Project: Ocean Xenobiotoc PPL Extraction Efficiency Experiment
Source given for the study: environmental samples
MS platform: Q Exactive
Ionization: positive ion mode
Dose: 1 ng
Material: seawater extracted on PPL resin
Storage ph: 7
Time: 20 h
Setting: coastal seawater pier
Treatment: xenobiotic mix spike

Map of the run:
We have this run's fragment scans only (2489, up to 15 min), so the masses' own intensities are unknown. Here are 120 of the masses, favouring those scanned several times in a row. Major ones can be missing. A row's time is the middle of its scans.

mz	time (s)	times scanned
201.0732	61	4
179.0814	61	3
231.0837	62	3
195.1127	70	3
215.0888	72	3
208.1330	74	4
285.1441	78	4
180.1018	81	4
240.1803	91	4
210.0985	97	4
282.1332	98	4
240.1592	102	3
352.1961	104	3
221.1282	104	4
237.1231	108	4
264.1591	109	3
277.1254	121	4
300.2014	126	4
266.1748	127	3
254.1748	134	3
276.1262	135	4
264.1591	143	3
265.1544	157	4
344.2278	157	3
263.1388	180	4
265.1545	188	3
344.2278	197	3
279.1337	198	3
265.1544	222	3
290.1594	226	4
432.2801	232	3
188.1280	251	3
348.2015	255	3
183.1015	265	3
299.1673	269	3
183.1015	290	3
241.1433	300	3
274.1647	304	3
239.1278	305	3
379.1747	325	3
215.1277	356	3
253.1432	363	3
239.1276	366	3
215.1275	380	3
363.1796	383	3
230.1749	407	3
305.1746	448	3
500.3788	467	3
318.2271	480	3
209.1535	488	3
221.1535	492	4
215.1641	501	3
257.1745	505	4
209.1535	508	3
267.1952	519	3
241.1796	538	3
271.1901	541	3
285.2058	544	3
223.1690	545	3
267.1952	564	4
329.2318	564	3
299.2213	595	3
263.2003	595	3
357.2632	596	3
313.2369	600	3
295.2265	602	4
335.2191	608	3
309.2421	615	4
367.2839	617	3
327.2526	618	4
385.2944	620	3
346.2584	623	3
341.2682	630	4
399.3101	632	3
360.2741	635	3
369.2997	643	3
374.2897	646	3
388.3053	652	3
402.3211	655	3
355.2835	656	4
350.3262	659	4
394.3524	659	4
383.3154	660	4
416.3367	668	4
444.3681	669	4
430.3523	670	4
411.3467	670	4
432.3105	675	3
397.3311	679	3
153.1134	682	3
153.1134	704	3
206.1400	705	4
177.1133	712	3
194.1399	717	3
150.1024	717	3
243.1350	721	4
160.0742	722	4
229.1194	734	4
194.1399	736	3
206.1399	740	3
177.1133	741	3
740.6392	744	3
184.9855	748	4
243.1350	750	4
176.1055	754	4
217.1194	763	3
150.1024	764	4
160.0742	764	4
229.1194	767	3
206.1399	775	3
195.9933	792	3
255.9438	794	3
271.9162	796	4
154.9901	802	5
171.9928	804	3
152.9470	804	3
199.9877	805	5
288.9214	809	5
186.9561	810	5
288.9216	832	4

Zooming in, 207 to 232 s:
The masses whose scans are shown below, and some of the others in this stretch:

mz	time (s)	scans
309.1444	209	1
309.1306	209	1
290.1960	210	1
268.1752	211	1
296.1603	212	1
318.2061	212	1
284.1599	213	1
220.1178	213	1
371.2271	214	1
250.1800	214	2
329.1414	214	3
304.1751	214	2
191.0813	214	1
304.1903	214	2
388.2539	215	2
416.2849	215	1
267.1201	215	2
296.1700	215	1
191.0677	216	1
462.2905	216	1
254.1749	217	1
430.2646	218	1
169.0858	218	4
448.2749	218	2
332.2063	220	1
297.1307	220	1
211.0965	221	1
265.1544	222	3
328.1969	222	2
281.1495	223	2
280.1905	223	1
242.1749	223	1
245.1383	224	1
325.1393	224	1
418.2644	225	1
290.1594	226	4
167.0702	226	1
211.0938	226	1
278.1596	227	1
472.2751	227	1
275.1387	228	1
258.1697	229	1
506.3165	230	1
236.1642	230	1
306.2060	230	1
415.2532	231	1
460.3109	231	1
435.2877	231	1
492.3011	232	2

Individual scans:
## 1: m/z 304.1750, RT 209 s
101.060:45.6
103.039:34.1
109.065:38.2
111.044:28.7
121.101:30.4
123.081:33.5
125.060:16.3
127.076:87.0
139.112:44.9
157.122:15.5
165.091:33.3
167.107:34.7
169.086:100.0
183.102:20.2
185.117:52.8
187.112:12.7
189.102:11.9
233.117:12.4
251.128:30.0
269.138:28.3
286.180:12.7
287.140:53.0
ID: Likely formula C14H22O6 ([M+NH4]+, ion C14H26NO6+). Estimated probability 0.97.
Peak assignments:
- m/z 101.060 C5H9O2+
- m/z 103.039 C4H7O3+
- m/z 109.065 C7H9O+
- m/z 111.044 C6H7O2+
- m/z 125.060 C7H9O2+
- m/z 127.076 C7H11O2+
- m/z 139.112 C9H15O+
- m/z 157.122 C9H17O2+
- m/z 165.091 C10H13O2+
- m/z 167.107 C10H15O2+
- m/z 169.086 C9H13O3+
- m/z 183.102 C10H15O3+
- m/z 185.117 C10H17O3+
- m/z 187.112 C13H15O+
- m/z 233.117 C14H17O3+
- m/z 251.128 C14H19O4+ (2 H2O + NH3 lost)
- m/z 269.138 C14H21O5+ (H2O + NH3 lost)

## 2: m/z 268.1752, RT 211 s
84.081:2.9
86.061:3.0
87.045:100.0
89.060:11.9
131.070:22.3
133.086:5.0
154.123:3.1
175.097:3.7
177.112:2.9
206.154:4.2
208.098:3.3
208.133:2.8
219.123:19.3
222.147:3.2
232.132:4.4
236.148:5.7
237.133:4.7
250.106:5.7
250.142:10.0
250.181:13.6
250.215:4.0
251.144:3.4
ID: Likely formula C11H22O6 ([M+NH4]+, ion C11H26NO6+). Estimated probability 0.95.
Ranked candidates for C11H22O6 [M+NH4]+:
- 12% methyl 3-[2-[2-(2-methoxyethoxy)ethoxy]ethoxy]propanoate, COCCOCCOCCOCCC(=O)OC
- 88% other
Peak assignments:
- m/z 87.045 C4H7O2+
- m/z 89.060 C4H9O2+
- m/z 131.070 C6H11O3+
- m/z 219.123 C10H19O5+
- m/z 237.133 C10H21O6+ (CH5N lost)

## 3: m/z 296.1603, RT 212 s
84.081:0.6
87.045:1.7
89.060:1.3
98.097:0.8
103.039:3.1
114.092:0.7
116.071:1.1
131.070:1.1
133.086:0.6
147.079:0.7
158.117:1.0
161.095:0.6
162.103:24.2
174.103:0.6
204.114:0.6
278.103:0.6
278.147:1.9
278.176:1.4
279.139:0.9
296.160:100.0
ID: Best ion formula, uncertain: C14H22N3O4+. Estimated probability 0.53.
Peak assignments:
- m/z 87.045 C4H7O2+
- m/z 103.039 C4H7O3+
- m/z 116.071 C5H10NO2+
- m/z 131.070 C6H11O3+
- m/z 158.117 C8H16NO2+
- m/z 162.103 C9H12N3+
- m/z 296.160 C14H22N3O4+ precursor

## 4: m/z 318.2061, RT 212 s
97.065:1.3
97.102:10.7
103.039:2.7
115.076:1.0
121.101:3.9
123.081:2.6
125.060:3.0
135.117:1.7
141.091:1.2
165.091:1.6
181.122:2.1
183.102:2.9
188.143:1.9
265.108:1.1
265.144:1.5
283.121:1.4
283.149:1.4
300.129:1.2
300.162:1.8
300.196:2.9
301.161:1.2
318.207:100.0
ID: Composition C19H28NO3+; not identified further. Estimated probability 0.97.
Peak assignments:
- m/z 97.065 C6H9O+
- m/z 97.102 C7H13+
- m/z 103.039 C4H7O3+
- m/z 115.076 C6H11O2+
- m/z 125.060 C7H9O2+
- m/z 135.117 C10H15+
- m/z 141.091 C8H13O2+
- m/z 165.091 C10H13O2+
- m/z 181.122 C11H17O2+
- m/z 183.102 C10H15O3+
- m/z 188.143 C13H18N+
- m/z 300.196 C19H26NO2+ (H2O lost)
- m/z 318.207 C19H28NO3+ precursor

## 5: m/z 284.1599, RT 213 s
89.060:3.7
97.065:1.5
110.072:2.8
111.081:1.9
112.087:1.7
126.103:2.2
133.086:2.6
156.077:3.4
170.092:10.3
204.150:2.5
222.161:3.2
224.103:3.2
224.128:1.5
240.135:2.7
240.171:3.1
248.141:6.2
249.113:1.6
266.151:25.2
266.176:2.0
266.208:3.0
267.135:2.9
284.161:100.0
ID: Best ion formula, uncertain: C13H22N3O4+. Estimated probability 0.85.
Peak assignments:
- m/z 89.060 C4H9O2+
- m/z 97.065 C6H9O+
- m/z 110.072 C5H8N3+
- m/z 111.081 C7H11O+
- m/z 112.087 C5H10N3+
- m/z 126.103 C6H12N3+
- m/z 156.077 C6H10N3O2+
- m/z 170.092 C7H12N3O2+
- m/z 204.150 C12H18N3+ (CH4O4 lost)
- m/z 222.161 C12H20N3O+ (CH2O3 lost)
- m/z 224.103 C10H14N3O3+ (C3H8O lost)
- m/z 224.128 C12H18NO3+ (CH4N2O lost)
- m/z 240.135 C11H18N3O3+ (C2H4O lost)
- m/z 240.171 C12H22N3O2+ (CO2 lost)
- m/z 248.141 C13H18N3O2+ (2 H2O lost)
- m/z 266.151 C13H20N3O3+ (H2O lost)
- m/z 267.135 C13H19N2O4+ (NH3 lost)
- m/z 284.161 C13H22N3O4+ precursor

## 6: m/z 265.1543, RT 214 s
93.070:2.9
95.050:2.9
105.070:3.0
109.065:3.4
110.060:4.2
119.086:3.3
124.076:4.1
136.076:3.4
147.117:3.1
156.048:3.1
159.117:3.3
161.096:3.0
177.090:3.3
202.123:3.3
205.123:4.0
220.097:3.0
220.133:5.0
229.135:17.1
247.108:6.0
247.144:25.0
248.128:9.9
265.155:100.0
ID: Composition C14H21N2O3+; not identified further. Estimated probability 0.98.
Peak assignments:
- m/z 93.070 C7H9+
- m/z 95.050 C6H7O+
- m/z 105.070 C8H9+
- m/z 109.065 C7H9O+
- m/z 110.060 C6H8NO+
- m/z 119.086 C9H11+
- m/z 124.076 C7H10NO+
- m/z 136.076 C8H10NO+
- m/z 147.117 C11H15+
- m/z 159.117 C12H15+
- m/z 161.096 C11H13O+
- m/z 202.123 C13H16NO+ (CH5NO2 lost)
- m/z 205.123 C13H17O2+ (CH4N2O lost)
- m/z 220.097 C12H14NO3+ (C2H7N lost)
- m/z 220.133 C13H18NO2+ (CH3NO lost)
- m/z 229.135 C14H17N2O+ (2 H2O lost)
- m/z 247.144 C14H19N2O2+ (H2O lost)
- m/z 248.128 C14H18NO3+ (NH3 lost)
- m/z 265.155 C14H21N2O3+ precursor

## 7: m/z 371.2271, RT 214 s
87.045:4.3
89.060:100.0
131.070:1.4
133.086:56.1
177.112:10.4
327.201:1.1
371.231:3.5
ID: Composition C16H35O9+; not identified further. Estimated probability 0.99.
Peak assignments:
- m/z 87.045 C4H7O2+
- m/z 89.060 C4H9O2+
- m/z 177.112 C8H17O4+
- m/z 371.231 C16H35O9+ precursor

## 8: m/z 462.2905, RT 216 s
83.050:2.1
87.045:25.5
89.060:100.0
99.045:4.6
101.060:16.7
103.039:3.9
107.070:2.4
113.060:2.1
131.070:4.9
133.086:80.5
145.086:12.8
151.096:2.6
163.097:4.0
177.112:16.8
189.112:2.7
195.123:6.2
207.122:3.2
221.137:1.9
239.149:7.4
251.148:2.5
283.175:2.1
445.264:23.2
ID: Likely formula C19H40O11 ([M+NH4]+, ion C19H44NO11+). Estimated probability 0.97.
Ranked candidates for C19H40O11 [M+NH4]+:
- 8% OCCOCCOCCOCCOCCOCCOCCOCCOCC(O)CO (in silico)
- 3% OCCOCCOCCOCCOCCOCCOCCOCCOCCOCO
- 89% other
Peak assignments:
- m/z 87.045 C4H7O2+
- m/z 89.060 C4H9O2+
- m/z 99.045 C5H7O2+
- m/z 101.060 C5H9O2+
- m/z 131.070 C6H11O3+
- m/z 145.086 C7H13O3+
- m/z 177.112 C8H17O4+
- m/z 195.123 C8H19O5+
- m/z 239.149 C10H23O6+
- m/z 445.264 C19H41O11+ (NH3 lost)

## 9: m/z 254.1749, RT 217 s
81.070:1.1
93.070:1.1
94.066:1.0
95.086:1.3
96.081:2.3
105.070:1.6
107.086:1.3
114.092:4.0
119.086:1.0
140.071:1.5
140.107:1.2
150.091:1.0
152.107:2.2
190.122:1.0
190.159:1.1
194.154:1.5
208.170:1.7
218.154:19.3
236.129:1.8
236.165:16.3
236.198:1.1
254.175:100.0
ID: Likely formula C14H23NO3 ([M+H]+, ion C14H24NO3+). Estimated probability 0.84.
Peak assignments:
- m/z 81.070 C6H9+
- m/z 93.070 C7H9+
- m/z 94.066 C6H8N+
- m/z 95.086 C7H11+
- m/z 96.081 C6H10N+
- m/z 105.070 C8H9+
- m/z 107.086 C8H11+
- m/z 114.092 C6H12NO+
- m/z 119.086 C9H11+
- m/z 140.071 C7H10NO2+
- m/z 140.107 C8H14NO+
- m/z 150.091 C9H12NO+
- m/z 152.107 C9H14NO+
- m/z 190.159 C13H20N+ (CH2O2 + H2O lost)
- m/z 194.154 C12H20NO+ (C2H4O2 lost)
- m/z 208.170 C13H22NO+ (CH2O2 lost)
- m/z 218.154 C14H20NO+ (2 H2O lost)
- m/z 236.165 C14H22NO2+ (H2O lost)
- m/z 254.175 C14H24NO3+ precursor

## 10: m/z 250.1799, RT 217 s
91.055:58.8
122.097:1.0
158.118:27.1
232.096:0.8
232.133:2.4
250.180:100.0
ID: Likely formula C15H24NO2 ([M]+, ion C15H24NO2+). Estimated probability 0.91.
Ranked candidates:
- 21% C[N+](C)(CCCCCC(=O)O)Cc1ccccc1 as [M]+ (in silico)
- 3% 8-(benzylamino)octanoic acid, O=C(O)CCCCCCCNCc1ccccc1 as [M+H]+
- 76% other
Peak assignments:
- m/z 91.055 C7H7+
- m/z 158.118 C8H16NO2+ (C7H8 lost)
- m/z 250.180 C15H24NO2+ precursor

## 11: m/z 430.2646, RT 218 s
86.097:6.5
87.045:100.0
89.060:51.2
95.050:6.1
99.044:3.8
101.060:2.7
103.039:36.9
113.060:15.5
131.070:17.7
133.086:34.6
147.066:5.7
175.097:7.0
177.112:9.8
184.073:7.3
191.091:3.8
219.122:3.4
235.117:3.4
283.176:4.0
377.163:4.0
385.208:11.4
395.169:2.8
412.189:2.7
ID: Likely formula C18H36O10 ([M+NH4]+, ion C18H40NO10+). Estimated probability 0.93.
Ranked candidates for C18H36O10 [M+NH4]+:
- 10% COC(=O)CCOCCOCCOCCOCCOCCOCCOCCO
- 6% O=C(O)CCCOCCOCCOCCOCCOCCOCCOCCO (in silico)
- 3% CC(=O)C(O)COCCOCCOCCOCCOCCOCCOCCO (in silico)
- 81% other
Peak assignments:
- m/z 87.045 C4H7O2+
- m/z 89.060 C4H9O2+
- m/z 95.050 C6H7O+
- m/z 103.039 C4H7O3+
- m/z 113.060 C6H9O2+
- m/z 131.070 C6H11O3+
- m/z 147.066 C6H11O4+
- m/z 175.097 C8H15O4+
- m/z 177.112 C8H17O4+
- m/z 283.176 C12H27O7+
- m/z 385.208 C16H33O10+ (C2H7N lost)

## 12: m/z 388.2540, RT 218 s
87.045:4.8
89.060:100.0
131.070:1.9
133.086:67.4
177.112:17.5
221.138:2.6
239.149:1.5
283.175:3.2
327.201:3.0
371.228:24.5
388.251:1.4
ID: Best structure, with high confidence: Octaethylene glycol, OCCOCCOCCOCCOCCOCCOCCOCCO (C16H34O9, [M+NH4]+). Estimated probability 0.91.
Ranked candidates for C16H34O9 [M+NH4]+:
- 91% Octaethylene glycol, OCCOCCOCCOCCOCCOCCOCCOCCO
- 9% other
Peak assignments:
- m/z 87.045 C4H7O2+
- m/z 89.060 C4H9O2+ (*CCOCCO)
- m/z 177.112 C8H17O4+ (*CCOCCOCCOCCO)
- m/z 371.228 C16H35O9+ (NH3 lost)
- m/z 388.251 C16H38NO9+ precursor

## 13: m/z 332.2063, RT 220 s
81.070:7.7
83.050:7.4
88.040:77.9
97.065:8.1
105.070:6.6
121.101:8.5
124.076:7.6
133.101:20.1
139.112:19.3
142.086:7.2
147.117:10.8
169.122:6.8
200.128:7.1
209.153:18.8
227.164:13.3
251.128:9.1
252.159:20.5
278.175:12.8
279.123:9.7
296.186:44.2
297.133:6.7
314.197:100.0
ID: Likely formula C16H29NO6 ([M+H]+, ion C16H30NO6+). Estimated probability 0.96.
Peak assignments:
- m/z 81.070 C6H9+
- m/z 83.050 C5H7O+
- m/z 88.040 C3H6NO2+
- m/z 97.065 C6H9O+
- m/z 105.070 C8H9+
- m/z 124.076 C7H10NO+
- m/z 139.112 C9H15O+
- m/z 142.086 C7H12NO2+
- m/z 147.117 C11H15+
- m/z 169.122 C10H17O2+
- m/z 200.128 C10H18NO3+
- m/z 209.153 C13H21O2+
- m/z 227.164 C13H23O3+
- m/z 251.128 C14H19O4+
- m/z 252.159 C14H22NO3+
- m/z 278.175 C16H24NO3+ (3 H2O lost)
- m/z 296.186 C16H26NO4+ (2 H2O lost)
- m/z 314.197 C16H28NO5+ (H2O lost)

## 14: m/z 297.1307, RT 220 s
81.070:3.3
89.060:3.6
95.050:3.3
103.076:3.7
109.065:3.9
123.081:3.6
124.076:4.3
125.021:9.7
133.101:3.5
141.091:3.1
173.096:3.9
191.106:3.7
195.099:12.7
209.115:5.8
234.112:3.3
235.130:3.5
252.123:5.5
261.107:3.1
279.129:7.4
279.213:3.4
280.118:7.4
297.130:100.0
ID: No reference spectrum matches. No confident formula. Fragments with one fitting formula: 141.091 C8H13O2+, 124.076 C7H10NO+, 109.065 C7H9O+, 103.076 C5H11O2+, 95.050 C6H7O+, 89.060 C4H9O2+, 81.070 C6H9+. Possible markers: 89.060 (polyethylene glycol unit).

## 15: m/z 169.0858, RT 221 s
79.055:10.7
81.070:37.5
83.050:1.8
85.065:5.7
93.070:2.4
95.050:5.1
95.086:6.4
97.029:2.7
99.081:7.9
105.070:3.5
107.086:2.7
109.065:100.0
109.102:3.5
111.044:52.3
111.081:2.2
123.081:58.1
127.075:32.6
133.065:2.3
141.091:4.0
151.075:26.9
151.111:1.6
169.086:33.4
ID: Level 3: related to the [M+H-H2O]+ ion of 3-hydroxy-4,6-nonadienoic acid, CCC=CC=CC(O)CC(=O)O, with +O (+15.9949 Da). (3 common, 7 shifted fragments) That gives C9H13O3+. The scaffold is a hypothesis.
Peak assignments:
- m/z 79.055 C6H7+ (C3H6O3 lost)
- m/z 81.070 C6H9+ (C3H4O3 lost)
- m/z 83.050 C5H7O+ (C4H6O2 lost)
- m/z 93.070 C7H9+ (C2H4O3 lost)
- m/z 95.050 C6H7O+ (C3H6O2 lost)
- m/z 105.070 C8H9+ (CH2O2 + H2O lost)
- m/z 107.086 C8H11+ (CH2O3 lost)
- m/z 109.065 C7H9O+ (C2H4O2 lost)
- m/z 111.044 C6H7O2+ (C3H6O lost)
- m/z 111.081 C7H11O+ (C2H2O2 lost)
- m/z 127.075 C7H11O2+ (C2H2O lost)
- m/z 133.065 C9H9O+ (2 H2O lost)
- m/z 151.075 C9H11O2+ (H2O lost)
- m/z 169.086 C9H13O3+ precursor

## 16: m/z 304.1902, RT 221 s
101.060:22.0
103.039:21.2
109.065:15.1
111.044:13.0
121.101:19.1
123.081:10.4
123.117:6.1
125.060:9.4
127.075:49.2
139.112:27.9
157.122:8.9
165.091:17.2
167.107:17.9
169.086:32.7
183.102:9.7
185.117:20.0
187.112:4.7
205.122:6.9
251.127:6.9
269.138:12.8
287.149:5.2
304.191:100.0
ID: Composition C18H26NO3+; not identified further. Estimated probability 0.98.
Peak assignments:
- m/z 101.060 C5H9O2+
- m/z 103.039 C4H7O3+
- m/z 109.065 C7H9O+
- m/z 111.044 C6H7O2+
- m/z 123.117 C9H15+
- m/z 125.060 C7H9O2+
- m/z 127.075 C7H11O2+
- m/z 139.112 C9H15O+
- m/z 157.122 C9H17O2+
- m/z 165.091 C10H13O2+
- m/z 167.107 C10H15O2+
- m/z 169.086 C9H13O3+
- m/z 183.102 C10H15O3+
- m/z 185.117 C10H17O3+
- m/z 187.112 C13H15O+
- m/z 205.122 C13H17O2+ (C5H9NO lost)
- m/z 304.191 C18H26NO3+ precursor

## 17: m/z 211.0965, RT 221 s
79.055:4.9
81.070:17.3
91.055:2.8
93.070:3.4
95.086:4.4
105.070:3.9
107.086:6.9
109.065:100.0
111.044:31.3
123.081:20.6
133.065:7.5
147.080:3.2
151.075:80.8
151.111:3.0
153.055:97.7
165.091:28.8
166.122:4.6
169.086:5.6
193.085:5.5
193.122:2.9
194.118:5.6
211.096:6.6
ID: Likely formula C11H14O4 ([M+H]+, ion C11H15O4+). Estimated probability 0.97.
Peak assignments:
- m/z 79.055 C6H7+
- m/z 81.070 C6H9+
- m/z 95.086 C7H11+
- m/z 107.086 C8H11+
- m/z 109.065 C7H9O+
- m/z 111.044 C6H7O2+
- m/z 133.065 C9H9O+ (C2H6O3 lost)
- m/z 151.075 C9H11O2+ (C2H4O2 lost)
- m/z 153.055 C8H9O3+ (C3H6O lost)
- m/z 165.091 C10H13O2+ (CH2O2 lost)
- m/z 169.086 C9H13O3+ (C2H2O lost)
- m/z 211.096 C11H15O4+ precursor

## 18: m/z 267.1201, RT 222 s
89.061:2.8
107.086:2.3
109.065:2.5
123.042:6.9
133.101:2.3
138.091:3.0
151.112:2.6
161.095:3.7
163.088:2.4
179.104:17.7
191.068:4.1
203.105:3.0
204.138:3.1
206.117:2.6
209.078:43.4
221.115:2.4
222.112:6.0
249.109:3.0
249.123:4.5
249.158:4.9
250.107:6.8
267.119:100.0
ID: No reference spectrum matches. No confident formula. Fragments with one fitting formula: 151.112 C10H15O+, 109.065 C7H9O+, 107.086 C8H11+.

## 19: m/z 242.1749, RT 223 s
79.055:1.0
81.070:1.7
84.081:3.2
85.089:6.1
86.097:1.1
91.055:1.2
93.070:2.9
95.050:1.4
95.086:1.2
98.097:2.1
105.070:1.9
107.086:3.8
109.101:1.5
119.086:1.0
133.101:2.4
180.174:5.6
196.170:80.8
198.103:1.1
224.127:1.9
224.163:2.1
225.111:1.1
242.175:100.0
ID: Likely formula C13H23NO3 ([M+H]+, ion C13H24NO3+). Estimated probability 0.83.
Peak assignments:
- m/z 107.086 C8H11+
- m/z 180.174 C12H22N+ (CH2O3 lost)
- m/z 196.170 C12H22NO+ (CH2O2 lost)
- m/z 242.175 C13H24NO3+ precursor

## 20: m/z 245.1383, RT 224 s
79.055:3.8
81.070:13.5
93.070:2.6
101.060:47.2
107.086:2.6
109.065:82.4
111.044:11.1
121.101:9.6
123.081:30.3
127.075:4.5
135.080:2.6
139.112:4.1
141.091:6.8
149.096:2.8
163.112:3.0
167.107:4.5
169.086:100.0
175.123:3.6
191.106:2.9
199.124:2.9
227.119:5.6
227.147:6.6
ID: Composition C12H21O5+; not identified further. Estimated probability 0.98.
Peak assignments:
- m/z 81.070 C6H9+
- m/z 101.060 C5H9O2+
- m/z 109.065 C7H9O+
- m/z 111.044 C6H7O2+
- m/z 127.075 C7H11O2+
- m/z 139.112 C9H15O+
- m/z 141.091 C8H13O2+
- m/z 167.107 C10H15O2+ (C2H6O3 lost)
- m/z 169.086 C9H13O3+ (C3H8O2 lost)

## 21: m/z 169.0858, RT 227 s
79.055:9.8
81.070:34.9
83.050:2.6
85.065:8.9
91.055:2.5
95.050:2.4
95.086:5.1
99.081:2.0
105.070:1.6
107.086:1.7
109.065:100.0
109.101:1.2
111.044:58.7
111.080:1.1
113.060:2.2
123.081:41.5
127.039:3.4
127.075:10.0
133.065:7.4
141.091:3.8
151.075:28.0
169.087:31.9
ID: Level 3: related to the [M+H-H2O]+ ion of 3-hydroxy-4,6-nonadienoic acid, CCC=CC=CC(O)CC(=O)O, with +O (+15.9949 Da). (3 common, 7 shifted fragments) That gives C9H13O3+. The scaffold is a hypothesis.
Peak assignments:
- m/z 79.055 C6H7+ (C3H6O3 lost)
- m/z 81.070 C6H9+ (C3H4O3 lost)
- m/z 83.050 C5H7O+ (C4H6O2 lost)
- m/z 91.055 C7H7+ (C2H6O3 lost)
- m/z 95.050 C6H7O+ (C3H6O2 lost)
- m/z 105.070 C8H9+ (CH2O2 + H2O lost)
- m/z 107.086 C8H11+ (CH2O3 lost)
- m/z 109.065 C7H9O+ (C2H4O2 lost)
- m/z 111.044 C6H7O2+ (C3H6O lost)
- m/z 111.080 C7H11O+ (C2H2O2 lost)
- m/z 127.039 C6H7O3+ (C3H6 lost)
- m/z 127.075 C7H11O2+ (C2H2O lost)
- m/z 133.065 C9H9O+ (2 H2O lost)
- m/z 151.075 C9H11O2+ (H2O lost)
- m/z 169.087 C9H13O3+ precursor

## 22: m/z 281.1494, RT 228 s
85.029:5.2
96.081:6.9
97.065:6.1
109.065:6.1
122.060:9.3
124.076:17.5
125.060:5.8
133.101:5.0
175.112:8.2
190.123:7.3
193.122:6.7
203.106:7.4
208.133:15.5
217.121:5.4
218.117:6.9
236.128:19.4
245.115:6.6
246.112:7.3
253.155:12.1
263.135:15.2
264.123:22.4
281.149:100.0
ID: Composition C14H21N2O4+; not identified further. Estimated probability 0.91.
Peak assignments:
- m/z 85.029 C4H5O2+
- m/z 96.081 C6H10N+
- m/z 97.065 C6H9O+
- m/z 109.065 C7H9O+
- m/z 122.060 C7H8NO+
- m/z 124.076 C7H10NO+
- m/z 125.060 C7H9O2+
- m/z 175.112 C12H15O+
- m/z 190.123 C12H16NO+ (C2H5NO3 lost)
- m/z 208.133 C12H18NO2+ (C2H3NO2 lost)
- m/z 218.117 C13H16NO2+ (CH5NO2 lost)
- m/z 236.128 C13H18NO3+ (CH3NO lost)
- m/z 246.112 C14H16NO3+ (H2O + NH3 lost)
- m/z 253.155 C13H21N2O3+ (CO lost)
- m/z 264.123 C14H18NO4+ (NH3 lost)
- m/z 281.149 C14H21N2O4+ precursor

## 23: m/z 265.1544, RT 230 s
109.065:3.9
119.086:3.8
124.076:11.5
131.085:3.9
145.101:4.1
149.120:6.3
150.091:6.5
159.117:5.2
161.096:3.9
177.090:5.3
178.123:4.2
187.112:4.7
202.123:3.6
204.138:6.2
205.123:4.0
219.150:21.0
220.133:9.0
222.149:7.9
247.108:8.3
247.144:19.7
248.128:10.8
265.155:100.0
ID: Composition C14H21N2O3+; not identified further. Estimated probability 0.99.
Peak assignments:
- m/z 109.065 C7H9O+
- m/z 119.086 C9H11+
- m/z 124.076 C7H10NO+
- m/z 131.085 C10H11+
- m/z 145.101 C11H13+
- m/z 149.120 C10H15N+•
- m/z 150.091 C9H12NO+
- m/z 159.117 C12H15+
- m/z 161.096 C11H13O+
- m/z 178.123 C11H16NO+ (C3H5NO2 lost)
- m/z 187.112 C13H15O+ (CH6N2O2 lost)
- m/z 202.123 C13H16NO+ (CH5NO2 lost)
- m/z 204.138 C13H18NO+ (CH3NO2 lost)
- m/z 205.123 C13H17O2+ (CH4N2O lost)
- m/z 219.150 C13H19N2O+ (CH2O2 lost)
- m/z 220.133 C13H18NO2+ (CH3NO lost)
- m/z 222.149 C13H20NO2+ (HNCO lost)
- m/z 247.144 C14H19N2O2+ (H2O lost)
- m/z 248.128 C14H18NO3+ (NH3 lost)
- m/z 265.155 C14H21N2O3+ precursor

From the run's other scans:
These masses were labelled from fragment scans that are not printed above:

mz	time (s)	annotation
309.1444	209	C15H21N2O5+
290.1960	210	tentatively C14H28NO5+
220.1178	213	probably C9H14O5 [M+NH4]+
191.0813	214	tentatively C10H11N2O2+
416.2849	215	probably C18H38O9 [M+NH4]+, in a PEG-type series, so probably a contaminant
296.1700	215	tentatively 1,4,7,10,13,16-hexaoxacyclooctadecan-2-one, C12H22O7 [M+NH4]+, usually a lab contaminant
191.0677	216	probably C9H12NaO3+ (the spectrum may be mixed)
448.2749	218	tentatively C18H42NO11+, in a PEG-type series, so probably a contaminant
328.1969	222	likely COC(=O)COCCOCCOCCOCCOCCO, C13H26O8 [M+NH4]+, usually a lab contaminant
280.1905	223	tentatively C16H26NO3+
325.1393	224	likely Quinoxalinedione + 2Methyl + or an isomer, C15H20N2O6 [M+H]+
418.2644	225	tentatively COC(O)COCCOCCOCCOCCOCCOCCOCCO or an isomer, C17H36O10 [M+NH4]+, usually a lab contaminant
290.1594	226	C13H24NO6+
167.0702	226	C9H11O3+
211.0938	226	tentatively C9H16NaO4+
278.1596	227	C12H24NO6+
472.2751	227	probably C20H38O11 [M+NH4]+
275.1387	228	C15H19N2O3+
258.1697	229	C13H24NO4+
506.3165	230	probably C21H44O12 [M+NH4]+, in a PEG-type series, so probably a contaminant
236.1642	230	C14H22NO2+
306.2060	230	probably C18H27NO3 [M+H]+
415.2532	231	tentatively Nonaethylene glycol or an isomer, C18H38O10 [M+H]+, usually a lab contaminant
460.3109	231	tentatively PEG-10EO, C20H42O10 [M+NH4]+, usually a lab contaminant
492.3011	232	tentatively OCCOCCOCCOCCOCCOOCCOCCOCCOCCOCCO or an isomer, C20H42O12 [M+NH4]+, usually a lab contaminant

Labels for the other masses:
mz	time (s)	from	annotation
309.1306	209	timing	probably [M+Na]+ of the molecule that gives 304.1751 (C14H22O6)
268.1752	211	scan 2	probably C11H22O6 [M+NH4]+
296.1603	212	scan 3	tentatively C14H22N3O4+
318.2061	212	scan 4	C19H28NO3+
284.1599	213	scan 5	tentatively C13H22N3O4+
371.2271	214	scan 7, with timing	probably [M+H]+ of the molecule that gives 388.2539 (Octaethylene glycol), usually a lab contaminant
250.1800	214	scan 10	probably C15H24NO2 [M]+
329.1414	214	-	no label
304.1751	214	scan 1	probably C14H22O6 [M+NH4]+
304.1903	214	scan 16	C18H26NO3+
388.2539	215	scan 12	Octaethylene glycol, C16H34O9 [M+NH4]+, usually a lab contaminant
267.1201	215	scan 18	no label
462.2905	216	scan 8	probably C19H40O11 [M+NH4]+, in a PEG-type series, so probably a contaminant
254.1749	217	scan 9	probably C14H23NO3 [M+H]+
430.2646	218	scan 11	probably C18H36O10 [M+NH4]+, in a PEG-type series, so probably a contaminant
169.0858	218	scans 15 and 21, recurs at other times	C9H13O3+ (perhaps background, or a peak's tail)
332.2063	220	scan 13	probably C16H29NO6 [M+H]+
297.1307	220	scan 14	no label
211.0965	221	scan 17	probably C11H14O4 [M+H]+
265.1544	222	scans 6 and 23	C14H21N2O3+
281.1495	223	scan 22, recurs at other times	C14H21N2O4+ (perhaps background, or a peak's tail)
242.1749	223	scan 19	probably C13H23NO3 [M+H]+
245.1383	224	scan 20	C12H21O5+
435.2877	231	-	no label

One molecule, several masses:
- At 214 s, 2 masses probably come from one molecule, C14H22O6: 304.1751 [M+NH4]+ and 309.1306 [M+Na]+.
- At 215 s, 2 masses probably come from one molecule, Octaethylene glycol (C16H34O9), usually a lab contaminant: 388.2539 [M+NH4]+ and 371.2271 [M+H]+.